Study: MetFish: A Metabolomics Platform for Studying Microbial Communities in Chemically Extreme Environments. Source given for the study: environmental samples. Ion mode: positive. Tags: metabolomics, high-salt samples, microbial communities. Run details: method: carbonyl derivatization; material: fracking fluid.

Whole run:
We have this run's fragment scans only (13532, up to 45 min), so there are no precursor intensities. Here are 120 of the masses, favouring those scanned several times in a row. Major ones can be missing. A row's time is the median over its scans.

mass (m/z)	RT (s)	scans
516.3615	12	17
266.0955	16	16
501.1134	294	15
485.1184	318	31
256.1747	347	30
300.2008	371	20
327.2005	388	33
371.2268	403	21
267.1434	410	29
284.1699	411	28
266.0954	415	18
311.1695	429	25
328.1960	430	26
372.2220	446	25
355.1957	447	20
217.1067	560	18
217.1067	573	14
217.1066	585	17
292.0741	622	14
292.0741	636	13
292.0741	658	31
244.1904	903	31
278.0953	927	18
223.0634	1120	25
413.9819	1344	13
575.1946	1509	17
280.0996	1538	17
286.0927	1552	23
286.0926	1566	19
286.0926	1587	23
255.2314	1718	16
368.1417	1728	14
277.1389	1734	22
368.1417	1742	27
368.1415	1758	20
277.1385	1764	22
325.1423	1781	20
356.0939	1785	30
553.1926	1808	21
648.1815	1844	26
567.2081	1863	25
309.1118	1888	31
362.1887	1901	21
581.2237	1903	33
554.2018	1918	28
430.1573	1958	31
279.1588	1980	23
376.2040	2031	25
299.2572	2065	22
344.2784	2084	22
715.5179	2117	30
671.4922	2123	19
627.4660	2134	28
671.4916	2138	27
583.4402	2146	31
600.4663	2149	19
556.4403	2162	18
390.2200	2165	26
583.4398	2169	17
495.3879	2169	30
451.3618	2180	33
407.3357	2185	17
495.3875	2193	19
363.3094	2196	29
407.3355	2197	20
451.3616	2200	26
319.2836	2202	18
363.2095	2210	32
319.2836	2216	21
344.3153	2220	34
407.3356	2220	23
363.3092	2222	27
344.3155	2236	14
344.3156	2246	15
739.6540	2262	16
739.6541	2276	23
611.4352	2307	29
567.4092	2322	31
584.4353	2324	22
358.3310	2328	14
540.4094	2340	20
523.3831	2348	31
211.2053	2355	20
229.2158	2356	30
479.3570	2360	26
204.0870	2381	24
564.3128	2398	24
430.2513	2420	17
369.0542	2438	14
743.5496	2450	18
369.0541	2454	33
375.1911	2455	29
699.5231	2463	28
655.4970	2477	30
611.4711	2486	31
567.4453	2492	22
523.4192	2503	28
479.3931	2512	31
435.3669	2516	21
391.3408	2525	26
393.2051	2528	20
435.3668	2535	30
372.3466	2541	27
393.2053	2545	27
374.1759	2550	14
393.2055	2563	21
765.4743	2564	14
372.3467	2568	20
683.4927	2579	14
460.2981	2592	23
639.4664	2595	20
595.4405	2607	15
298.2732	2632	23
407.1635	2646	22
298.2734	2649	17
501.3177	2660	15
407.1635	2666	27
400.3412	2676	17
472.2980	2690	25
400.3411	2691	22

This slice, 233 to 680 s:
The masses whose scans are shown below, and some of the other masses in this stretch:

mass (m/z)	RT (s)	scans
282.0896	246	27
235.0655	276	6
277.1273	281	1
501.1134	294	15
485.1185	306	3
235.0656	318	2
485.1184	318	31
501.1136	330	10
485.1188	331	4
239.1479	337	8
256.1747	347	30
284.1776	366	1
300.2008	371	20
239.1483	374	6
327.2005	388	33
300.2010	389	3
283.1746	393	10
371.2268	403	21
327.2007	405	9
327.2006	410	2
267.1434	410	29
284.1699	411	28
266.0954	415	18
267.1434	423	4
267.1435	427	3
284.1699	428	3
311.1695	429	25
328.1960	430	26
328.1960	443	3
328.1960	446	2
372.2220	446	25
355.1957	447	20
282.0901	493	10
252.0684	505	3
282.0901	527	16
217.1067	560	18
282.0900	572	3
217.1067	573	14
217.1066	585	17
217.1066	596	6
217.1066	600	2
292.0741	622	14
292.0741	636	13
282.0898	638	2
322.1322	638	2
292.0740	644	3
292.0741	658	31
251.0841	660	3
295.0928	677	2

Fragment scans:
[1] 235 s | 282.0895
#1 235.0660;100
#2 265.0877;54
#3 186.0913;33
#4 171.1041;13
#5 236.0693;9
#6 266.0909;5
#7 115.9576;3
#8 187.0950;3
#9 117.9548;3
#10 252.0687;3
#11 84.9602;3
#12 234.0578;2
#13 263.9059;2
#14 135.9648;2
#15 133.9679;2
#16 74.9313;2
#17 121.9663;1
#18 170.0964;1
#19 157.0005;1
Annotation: Reads as metal adduct ion.

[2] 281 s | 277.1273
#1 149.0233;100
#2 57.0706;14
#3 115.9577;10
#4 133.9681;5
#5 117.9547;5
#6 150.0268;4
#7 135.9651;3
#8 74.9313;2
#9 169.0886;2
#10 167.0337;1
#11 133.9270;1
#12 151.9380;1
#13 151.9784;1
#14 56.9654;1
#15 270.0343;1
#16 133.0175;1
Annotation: Ion formula probably C12H21O7+.
Peaks: 57.0706 C4H9+ | 149.0233 C8H5O3+

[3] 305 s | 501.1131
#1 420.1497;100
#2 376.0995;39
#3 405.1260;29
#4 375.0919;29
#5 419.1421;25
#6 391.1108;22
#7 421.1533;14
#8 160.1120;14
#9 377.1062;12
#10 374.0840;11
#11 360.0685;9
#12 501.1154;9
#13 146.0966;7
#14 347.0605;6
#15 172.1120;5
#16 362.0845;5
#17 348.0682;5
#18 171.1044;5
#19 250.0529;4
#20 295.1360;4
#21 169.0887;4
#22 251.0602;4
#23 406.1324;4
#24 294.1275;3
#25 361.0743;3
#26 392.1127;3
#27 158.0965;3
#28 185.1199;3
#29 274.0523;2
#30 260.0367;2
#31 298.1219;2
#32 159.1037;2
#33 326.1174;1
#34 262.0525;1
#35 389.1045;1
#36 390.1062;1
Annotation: Ion formula probably C24H25N2O6S2+.
Peaks: 146.0966 C10H12N+ | 160.1120 C11H14N+ | 172.1120 C12H14N+ | 347.0605 C17H15O6S+ | 362.0845 C21H16NO3S+ | 374.0840 C19H18O6S+• | 375.0919 C19H19O6S+ | 376.0995 C19H20O6S+• | 377.1062 C19H21O6S+ | 391.1108 C19H21NO6S+• | 405.1260 C20H23NO6S+• | 501.1154 C24H25N2O6S2+ (precursor)

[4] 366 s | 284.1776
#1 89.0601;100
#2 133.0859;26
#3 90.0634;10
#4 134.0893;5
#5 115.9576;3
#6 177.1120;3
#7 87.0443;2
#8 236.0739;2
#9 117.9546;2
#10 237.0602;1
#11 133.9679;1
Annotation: Likely Hexaethylene glycol, OCCOCCOCCOCCOCCOCCO (C12H26O7, [M+H]+). Class: Organooxygen compounds. The selected precursor is its M+1 isotope peak.

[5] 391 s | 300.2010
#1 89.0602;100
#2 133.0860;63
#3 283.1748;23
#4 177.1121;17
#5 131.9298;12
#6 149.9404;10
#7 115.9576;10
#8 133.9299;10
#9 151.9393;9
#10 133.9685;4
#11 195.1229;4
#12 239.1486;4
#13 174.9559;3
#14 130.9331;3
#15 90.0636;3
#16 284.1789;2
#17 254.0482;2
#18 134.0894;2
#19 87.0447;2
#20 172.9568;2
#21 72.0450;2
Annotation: Hexaethylene glycol, OCCOCCOCCOCCOCCOCCO; C12H26O7, [M+NH4]+. No standard was run. Class: Organooxygen compounds.
Possible structures for C12H26O7 [M+NH4]+ (probability): 0.91 Hexaethylene glycol, OCCOCCOCCOCCOCCOCCO | 0.09 something else
Peaks: 89.0602 C4H9O2+ | 133.0860 C6H13O3+

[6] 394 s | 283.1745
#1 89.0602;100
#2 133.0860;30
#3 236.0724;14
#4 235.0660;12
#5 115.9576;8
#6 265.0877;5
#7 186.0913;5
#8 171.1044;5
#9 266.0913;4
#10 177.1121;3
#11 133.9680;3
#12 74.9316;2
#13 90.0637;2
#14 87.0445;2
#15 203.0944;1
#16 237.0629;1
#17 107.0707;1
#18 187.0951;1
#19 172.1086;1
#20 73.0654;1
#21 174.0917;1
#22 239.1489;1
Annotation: Comes out with scan 5, and the two masses fit one molecule, C12H26O7, as [M+NH4]+ there and [M+H]+ here. So this ion is probably C12H27O7+.
Peaks: 89.0602 C4H9O2+ | 133.0860 C6H13O3+

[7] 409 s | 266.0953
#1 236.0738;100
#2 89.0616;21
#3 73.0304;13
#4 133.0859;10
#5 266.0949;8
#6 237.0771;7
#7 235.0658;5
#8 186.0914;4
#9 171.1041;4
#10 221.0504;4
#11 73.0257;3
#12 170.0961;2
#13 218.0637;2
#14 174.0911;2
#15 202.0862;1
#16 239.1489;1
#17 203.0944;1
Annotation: Ion formula probably C12H16N3O2S+. A better scan would help confirm this.

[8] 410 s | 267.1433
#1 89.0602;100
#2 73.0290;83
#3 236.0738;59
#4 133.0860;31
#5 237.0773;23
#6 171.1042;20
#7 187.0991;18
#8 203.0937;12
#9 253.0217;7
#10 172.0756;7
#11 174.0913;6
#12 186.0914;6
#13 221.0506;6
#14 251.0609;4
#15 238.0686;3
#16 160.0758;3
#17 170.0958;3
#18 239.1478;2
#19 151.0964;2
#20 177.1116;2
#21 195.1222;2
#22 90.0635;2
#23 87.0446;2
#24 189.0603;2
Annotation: Likely formula C11H22O7 ([M+H]+, ion C11H23O7+).
Possible structures for C11H22O7 [M+H]+ (probability): 0.15 O=COCCOCCOCCOCCOCCO (in silico) | 0.85 something else
Peaks: 73.0290 C3H5O2+ | 89.0602 C4H9O2+ | 133.0860 C6H13O3+

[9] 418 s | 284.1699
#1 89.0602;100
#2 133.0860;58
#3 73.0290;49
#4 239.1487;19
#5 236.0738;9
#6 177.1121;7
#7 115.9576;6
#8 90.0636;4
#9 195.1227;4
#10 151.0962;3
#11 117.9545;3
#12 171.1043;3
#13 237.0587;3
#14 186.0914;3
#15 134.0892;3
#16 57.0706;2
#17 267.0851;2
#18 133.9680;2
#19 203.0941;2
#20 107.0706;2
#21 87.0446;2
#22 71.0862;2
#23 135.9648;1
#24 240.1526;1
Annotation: Comes out with scan 8, and the two masses fit one molecule, C11H22O7, as [M+H]+ there and [M+NH4]+ here. So this ion is probably C11H26NO7+.
Possible structures for C11H22O7 [M+NH4]+ (probability): 0.21 O=COCCOCCOCCOCCOCCO (in silico) | 0.79 something else
Peaks: 73.0290 C3H5O2+ | 89.0602 C4H9O2+ | 133.0860 C6H13O3+ | 177.1121 C8H17O4+

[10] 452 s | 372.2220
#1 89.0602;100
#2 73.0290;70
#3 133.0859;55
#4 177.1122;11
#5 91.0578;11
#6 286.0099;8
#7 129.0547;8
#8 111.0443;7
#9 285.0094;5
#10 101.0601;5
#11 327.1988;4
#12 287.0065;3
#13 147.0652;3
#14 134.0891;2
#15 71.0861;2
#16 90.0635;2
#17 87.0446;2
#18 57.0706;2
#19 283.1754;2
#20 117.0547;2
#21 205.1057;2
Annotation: Likely formula C15H30O9 ([M+NH4]+, ion C15H34NO9+). Class: Carboxylic acids and derivatives.
Possible structures for C15H30O9 [M+NH4]+ (probability): 0.22 O=COCCOCCOCCOCCOCCOCCOCCO (in silico) | 0.05 O=C(O)CCOCCOCCOCCOCCOCCOCCO | 0.73 something else
Peaks: 73.0290 C3H5O2+ | 89.0602 C4H9O2+ | 101.0601 C5H9O2+ | 111.0443 C6H7O2+ | 129.0547 C6H9O3+ | 133.0859 C6H13O3+ | 177.1122 C8H17O4+

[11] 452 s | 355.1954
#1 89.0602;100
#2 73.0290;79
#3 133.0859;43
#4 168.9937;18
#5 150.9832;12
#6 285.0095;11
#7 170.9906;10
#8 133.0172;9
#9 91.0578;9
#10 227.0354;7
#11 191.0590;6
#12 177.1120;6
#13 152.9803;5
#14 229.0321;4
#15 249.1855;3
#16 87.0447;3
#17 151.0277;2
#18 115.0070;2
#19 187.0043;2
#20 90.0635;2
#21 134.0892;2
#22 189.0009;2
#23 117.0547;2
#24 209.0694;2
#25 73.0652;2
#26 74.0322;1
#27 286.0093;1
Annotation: Comes out with scan 10, and together they fit one molecule, C15H30O9, as [M+NH4]+ there and [M+H]+ here. That would make the ion C15H31O9+.
Possible structures for C15H30O9 [M+H]+ (probability): 0.23 O=C(O)CCOCCOCCOCCOCCOCCOCCO | 0.09 O=COCCOCCOCCOCCOCCOCCOCCO (in silico) | 0.04 COC(=O)COCCOCCOCCOCCOCCOCCO | 0.64 something else
Peaks: 73.0290 C3H5O2+ | 89.0602 C4H9O2+ | 133.0859 C6H13O3+ | 177.1120 C8H17O4+

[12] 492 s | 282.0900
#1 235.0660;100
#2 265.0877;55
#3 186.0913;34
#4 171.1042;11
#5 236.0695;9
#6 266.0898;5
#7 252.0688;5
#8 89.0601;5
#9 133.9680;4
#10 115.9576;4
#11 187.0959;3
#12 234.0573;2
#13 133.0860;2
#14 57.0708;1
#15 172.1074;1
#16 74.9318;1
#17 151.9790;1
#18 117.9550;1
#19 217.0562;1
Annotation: Reads as metal adduct ion.

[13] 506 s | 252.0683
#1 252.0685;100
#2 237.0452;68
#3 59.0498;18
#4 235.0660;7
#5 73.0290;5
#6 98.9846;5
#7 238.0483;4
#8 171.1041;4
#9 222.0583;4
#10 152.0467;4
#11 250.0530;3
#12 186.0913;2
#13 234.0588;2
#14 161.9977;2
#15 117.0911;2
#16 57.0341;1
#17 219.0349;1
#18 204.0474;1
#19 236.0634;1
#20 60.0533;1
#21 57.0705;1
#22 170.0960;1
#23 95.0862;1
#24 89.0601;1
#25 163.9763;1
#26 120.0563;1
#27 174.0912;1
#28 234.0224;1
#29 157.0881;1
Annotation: Ion formula C12H14NO3S+; adduct and structure open.

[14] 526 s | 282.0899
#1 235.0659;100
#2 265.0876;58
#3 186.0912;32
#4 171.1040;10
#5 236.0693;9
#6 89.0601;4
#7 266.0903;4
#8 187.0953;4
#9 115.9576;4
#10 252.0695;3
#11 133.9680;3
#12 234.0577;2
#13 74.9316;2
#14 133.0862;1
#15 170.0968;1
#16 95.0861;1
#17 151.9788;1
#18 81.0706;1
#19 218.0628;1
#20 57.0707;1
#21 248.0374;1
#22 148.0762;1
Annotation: Reads as metal adduct ion.

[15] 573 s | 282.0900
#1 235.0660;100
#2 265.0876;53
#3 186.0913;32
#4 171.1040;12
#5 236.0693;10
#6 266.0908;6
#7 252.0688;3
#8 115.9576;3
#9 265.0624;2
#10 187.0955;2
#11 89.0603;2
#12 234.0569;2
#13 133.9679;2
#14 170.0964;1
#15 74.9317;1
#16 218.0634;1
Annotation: Reads as metal adduct ion.

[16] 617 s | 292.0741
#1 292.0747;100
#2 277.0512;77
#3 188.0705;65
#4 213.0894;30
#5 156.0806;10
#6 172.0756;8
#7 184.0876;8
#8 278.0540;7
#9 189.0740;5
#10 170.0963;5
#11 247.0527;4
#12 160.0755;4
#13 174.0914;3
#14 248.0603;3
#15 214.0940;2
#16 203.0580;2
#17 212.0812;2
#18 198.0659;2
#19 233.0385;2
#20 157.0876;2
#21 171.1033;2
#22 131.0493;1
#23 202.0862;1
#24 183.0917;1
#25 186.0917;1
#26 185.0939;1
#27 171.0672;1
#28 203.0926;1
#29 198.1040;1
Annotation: Likely formula C13H13N3O3S ([M+H]+, ion C13H14N3O3S+).
Peaks: 156.0806 C11H10N+ | 160.0755 C10H10NO+ | 170.0963 C12H12N+ | 172.0756 C11H10NO+ | 184.0876 C11H10N3+ | 188.0705 C11H10NO2+ | 213.0894 C12H11N3O+• | 292.0747 C13H14N3O3S+ (precursor)

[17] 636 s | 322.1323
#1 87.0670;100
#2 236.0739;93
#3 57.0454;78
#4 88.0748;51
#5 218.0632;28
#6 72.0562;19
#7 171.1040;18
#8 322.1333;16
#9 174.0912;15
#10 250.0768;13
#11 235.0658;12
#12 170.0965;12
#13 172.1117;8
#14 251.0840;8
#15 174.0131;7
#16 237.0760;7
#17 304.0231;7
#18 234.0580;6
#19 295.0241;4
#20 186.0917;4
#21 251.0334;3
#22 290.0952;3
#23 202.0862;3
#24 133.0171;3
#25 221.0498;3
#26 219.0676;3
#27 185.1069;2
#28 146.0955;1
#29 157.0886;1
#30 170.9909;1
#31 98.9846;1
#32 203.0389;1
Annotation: Tentatively CN=C(N)NNS(=O)(=O)c1cccc2c(N(C)C)cccc12 or a related isomer (C14H19N5O2S, [M+H]+). Class: Naphthalenes.
Possible structures for C14H19N5O2S [M+H]+ (probability): 0.37 CN=C(N)NNS(=O)(=O)c1cccc2c(N(C)C)cccc12 | 0.05 CC(=NN)NNS(=O)(=O)c1cccc2c(N(C)C)cccc12 (in silico) | 0.58 something else
Peaks: 57.0454 C2H5N2+ | 170.0965 C12H12N+ | 172.1117 C12H14N+ | 235.0658 C10H11N4OS+ | 250.0768 C10H12N5OS+ | 322.1333 C14H20N5O2S+ (precursor)

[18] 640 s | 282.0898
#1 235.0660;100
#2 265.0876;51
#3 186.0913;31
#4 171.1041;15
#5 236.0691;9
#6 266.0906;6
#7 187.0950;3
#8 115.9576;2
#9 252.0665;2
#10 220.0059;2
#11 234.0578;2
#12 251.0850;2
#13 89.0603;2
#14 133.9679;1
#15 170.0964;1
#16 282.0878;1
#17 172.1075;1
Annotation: Reads as metal adduct ion.

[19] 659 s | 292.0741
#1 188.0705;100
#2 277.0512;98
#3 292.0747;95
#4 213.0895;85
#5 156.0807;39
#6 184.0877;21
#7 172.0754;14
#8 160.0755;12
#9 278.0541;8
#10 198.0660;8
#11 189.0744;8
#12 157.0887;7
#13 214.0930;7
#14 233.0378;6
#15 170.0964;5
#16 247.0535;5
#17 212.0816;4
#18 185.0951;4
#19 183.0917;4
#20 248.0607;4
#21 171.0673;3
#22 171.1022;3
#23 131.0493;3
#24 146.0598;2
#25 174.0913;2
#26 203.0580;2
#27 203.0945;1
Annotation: Likely formula C13H13N3O3S ([M+H]+, ion C13H14N3O3S+).
Peaks: 156.0807 C11H10N+ | 160.0755 C10H10NO+ | 170.0964 C12H12N+ | 172.0754 C11H10NO+ | 183.0917 C12H11N2+ | 184.0877 C11H10N3+ | 188.0705 C11H10NO2+ | 198.0660 C11H8N3O+ | 212.0816 C12H10N3O+ | 213.0895 C12H11N3O+• | 233.0378 C11H9N2O2S+ | 247.0535 C12H11N2O2S+ | 292.0747 C13H14N3O3S+ (precursor)

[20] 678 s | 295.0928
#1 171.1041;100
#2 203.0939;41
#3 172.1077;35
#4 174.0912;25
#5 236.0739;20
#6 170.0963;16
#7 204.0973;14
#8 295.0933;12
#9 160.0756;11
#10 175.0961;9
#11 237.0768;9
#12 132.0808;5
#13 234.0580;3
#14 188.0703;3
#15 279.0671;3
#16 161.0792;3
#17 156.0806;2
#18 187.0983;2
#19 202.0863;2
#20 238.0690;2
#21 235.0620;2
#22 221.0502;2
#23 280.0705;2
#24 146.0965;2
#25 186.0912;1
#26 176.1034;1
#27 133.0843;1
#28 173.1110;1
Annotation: Likely formula C13H15N3O3S ([M+H]+, ion C13H16N3O3S+). The selected precursor is its M+1 isotope peak.

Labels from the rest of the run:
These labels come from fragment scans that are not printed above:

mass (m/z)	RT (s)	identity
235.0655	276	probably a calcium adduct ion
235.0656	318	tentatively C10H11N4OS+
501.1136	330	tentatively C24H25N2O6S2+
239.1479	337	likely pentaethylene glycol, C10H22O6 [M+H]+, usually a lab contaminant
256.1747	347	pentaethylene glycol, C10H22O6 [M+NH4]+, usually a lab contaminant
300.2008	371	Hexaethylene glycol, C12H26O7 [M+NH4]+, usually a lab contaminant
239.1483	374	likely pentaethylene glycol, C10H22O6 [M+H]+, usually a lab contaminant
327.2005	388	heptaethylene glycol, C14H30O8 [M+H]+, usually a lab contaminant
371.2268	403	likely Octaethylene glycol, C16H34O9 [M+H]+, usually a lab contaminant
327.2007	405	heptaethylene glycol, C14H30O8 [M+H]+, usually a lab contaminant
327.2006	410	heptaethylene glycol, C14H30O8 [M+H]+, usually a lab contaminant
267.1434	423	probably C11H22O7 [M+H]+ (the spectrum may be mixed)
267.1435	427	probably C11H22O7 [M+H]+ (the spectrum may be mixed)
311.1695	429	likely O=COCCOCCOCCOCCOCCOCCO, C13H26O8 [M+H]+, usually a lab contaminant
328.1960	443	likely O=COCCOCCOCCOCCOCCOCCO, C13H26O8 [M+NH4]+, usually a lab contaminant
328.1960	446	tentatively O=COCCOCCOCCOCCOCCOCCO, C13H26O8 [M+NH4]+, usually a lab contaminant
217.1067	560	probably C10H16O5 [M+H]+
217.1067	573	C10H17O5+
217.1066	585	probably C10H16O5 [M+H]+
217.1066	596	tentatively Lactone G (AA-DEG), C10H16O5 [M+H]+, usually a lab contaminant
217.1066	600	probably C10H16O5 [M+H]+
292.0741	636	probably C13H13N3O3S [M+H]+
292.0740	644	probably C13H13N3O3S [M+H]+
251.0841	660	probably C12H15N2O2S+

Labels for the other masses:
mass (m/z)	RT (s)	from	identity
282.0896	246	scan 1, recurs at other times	probably a metal adduct ion (perhaps background, or a peak's tail)
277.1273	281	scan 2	tentatively C12H21O7+
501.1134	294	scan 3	tentatively C24H25N2O6S2+
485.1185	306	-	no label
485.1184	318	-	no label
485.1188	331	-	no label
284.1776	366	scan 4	perhaps an isotope peak of C12H27O7+
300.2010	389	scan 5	Hexaethylene glycol, C12H26O7 [M+NH4]+, usually a lab contaminant
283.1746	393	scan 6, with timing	probably [M+H]+ of the molecule that gives 300.2010 (Hexaethylene glycol), usually a lab contaminant
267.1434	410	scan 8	probably C11H22O7 [M+H]+
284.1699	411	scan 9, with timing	probably [M+NH4]+ of the molecule that gives 267.1434 (C11H22O7)
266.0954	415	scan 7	tentatively C12H16N3O2S+
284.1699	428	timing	probably [M+NH4]+ of the molecule that gives 267.1434 (C11H22O7)
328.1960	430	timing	probably [M+NH4]+ of the molecule that gives 311.1695 (likely O=COCCOCCOCCOCCOCCOCCO), usually a lab contaminant
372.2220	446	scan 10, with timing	probably [M+NH4]+ of the molecule that gives 355.1957 (C15H30O9)
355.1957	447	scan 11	probably C15H30O9 [M+H]+
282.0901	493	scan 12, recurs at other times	probably a metal adduct ion (perhaps background, or a peak's tail)
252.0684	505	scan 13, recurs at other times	probably C12H14NO3S+ (perhaps background, or a peak's tail)
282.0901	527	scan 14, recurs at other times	probably a metal adduct ion (perhaps background, or a peak's tail)
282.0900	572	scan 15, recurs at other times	probably a metal adduct ion (perhaps background, or a peak's tail)
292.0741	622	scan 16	probably C13H13N3O3S [M+H]+
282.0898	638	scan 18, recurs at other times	probably a metal adduct ion (perhaps background, or a peak's tail)
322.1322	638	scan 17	tentatively CN=C(N)NNS(=O)(=O)c1cccc2c(N(C)C)cccc12 or an isomer, C14H19N5O2S [M+H]+
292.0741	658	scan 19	probably C13H13N3O3S [M+H]+
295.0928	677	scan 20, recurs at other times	perhaps an isotope peak of C13H16N3O3S+ (perhaps background, or a peak's tail)

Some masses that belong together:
- At 389 s, 2 masses probably come from one molecule, Hexaethylene glycol (C12H26O7), usually a lab contaminant: 300.2010 [M+NH4]+ and 283.1746 [M+H]+.
- At 410 s, 2 masses probably come from one molecule, C11H22O7: 267.1434 [M+H]+ and 284.1699 [M+NH4]+.
- At 423 s, 2 masses probably come from one molecule, C11H22O7: 267.1434 [M+H]+ and 284.1699 [M+NH4]+.
- At 429 s, 2 masses probably come from one molecule, likely O=COCCOCCOCCOCCOCCOCCO (C13H26O8), usually a lab contaminant: 311.1695 [M+H]+ and 328.1960 [M+NH4]+.
- At 447 s, 2 masses probably come from one molecule, C15H30O9: 355.1957 [M+H]+ and 372.2220 [M+NH4]+.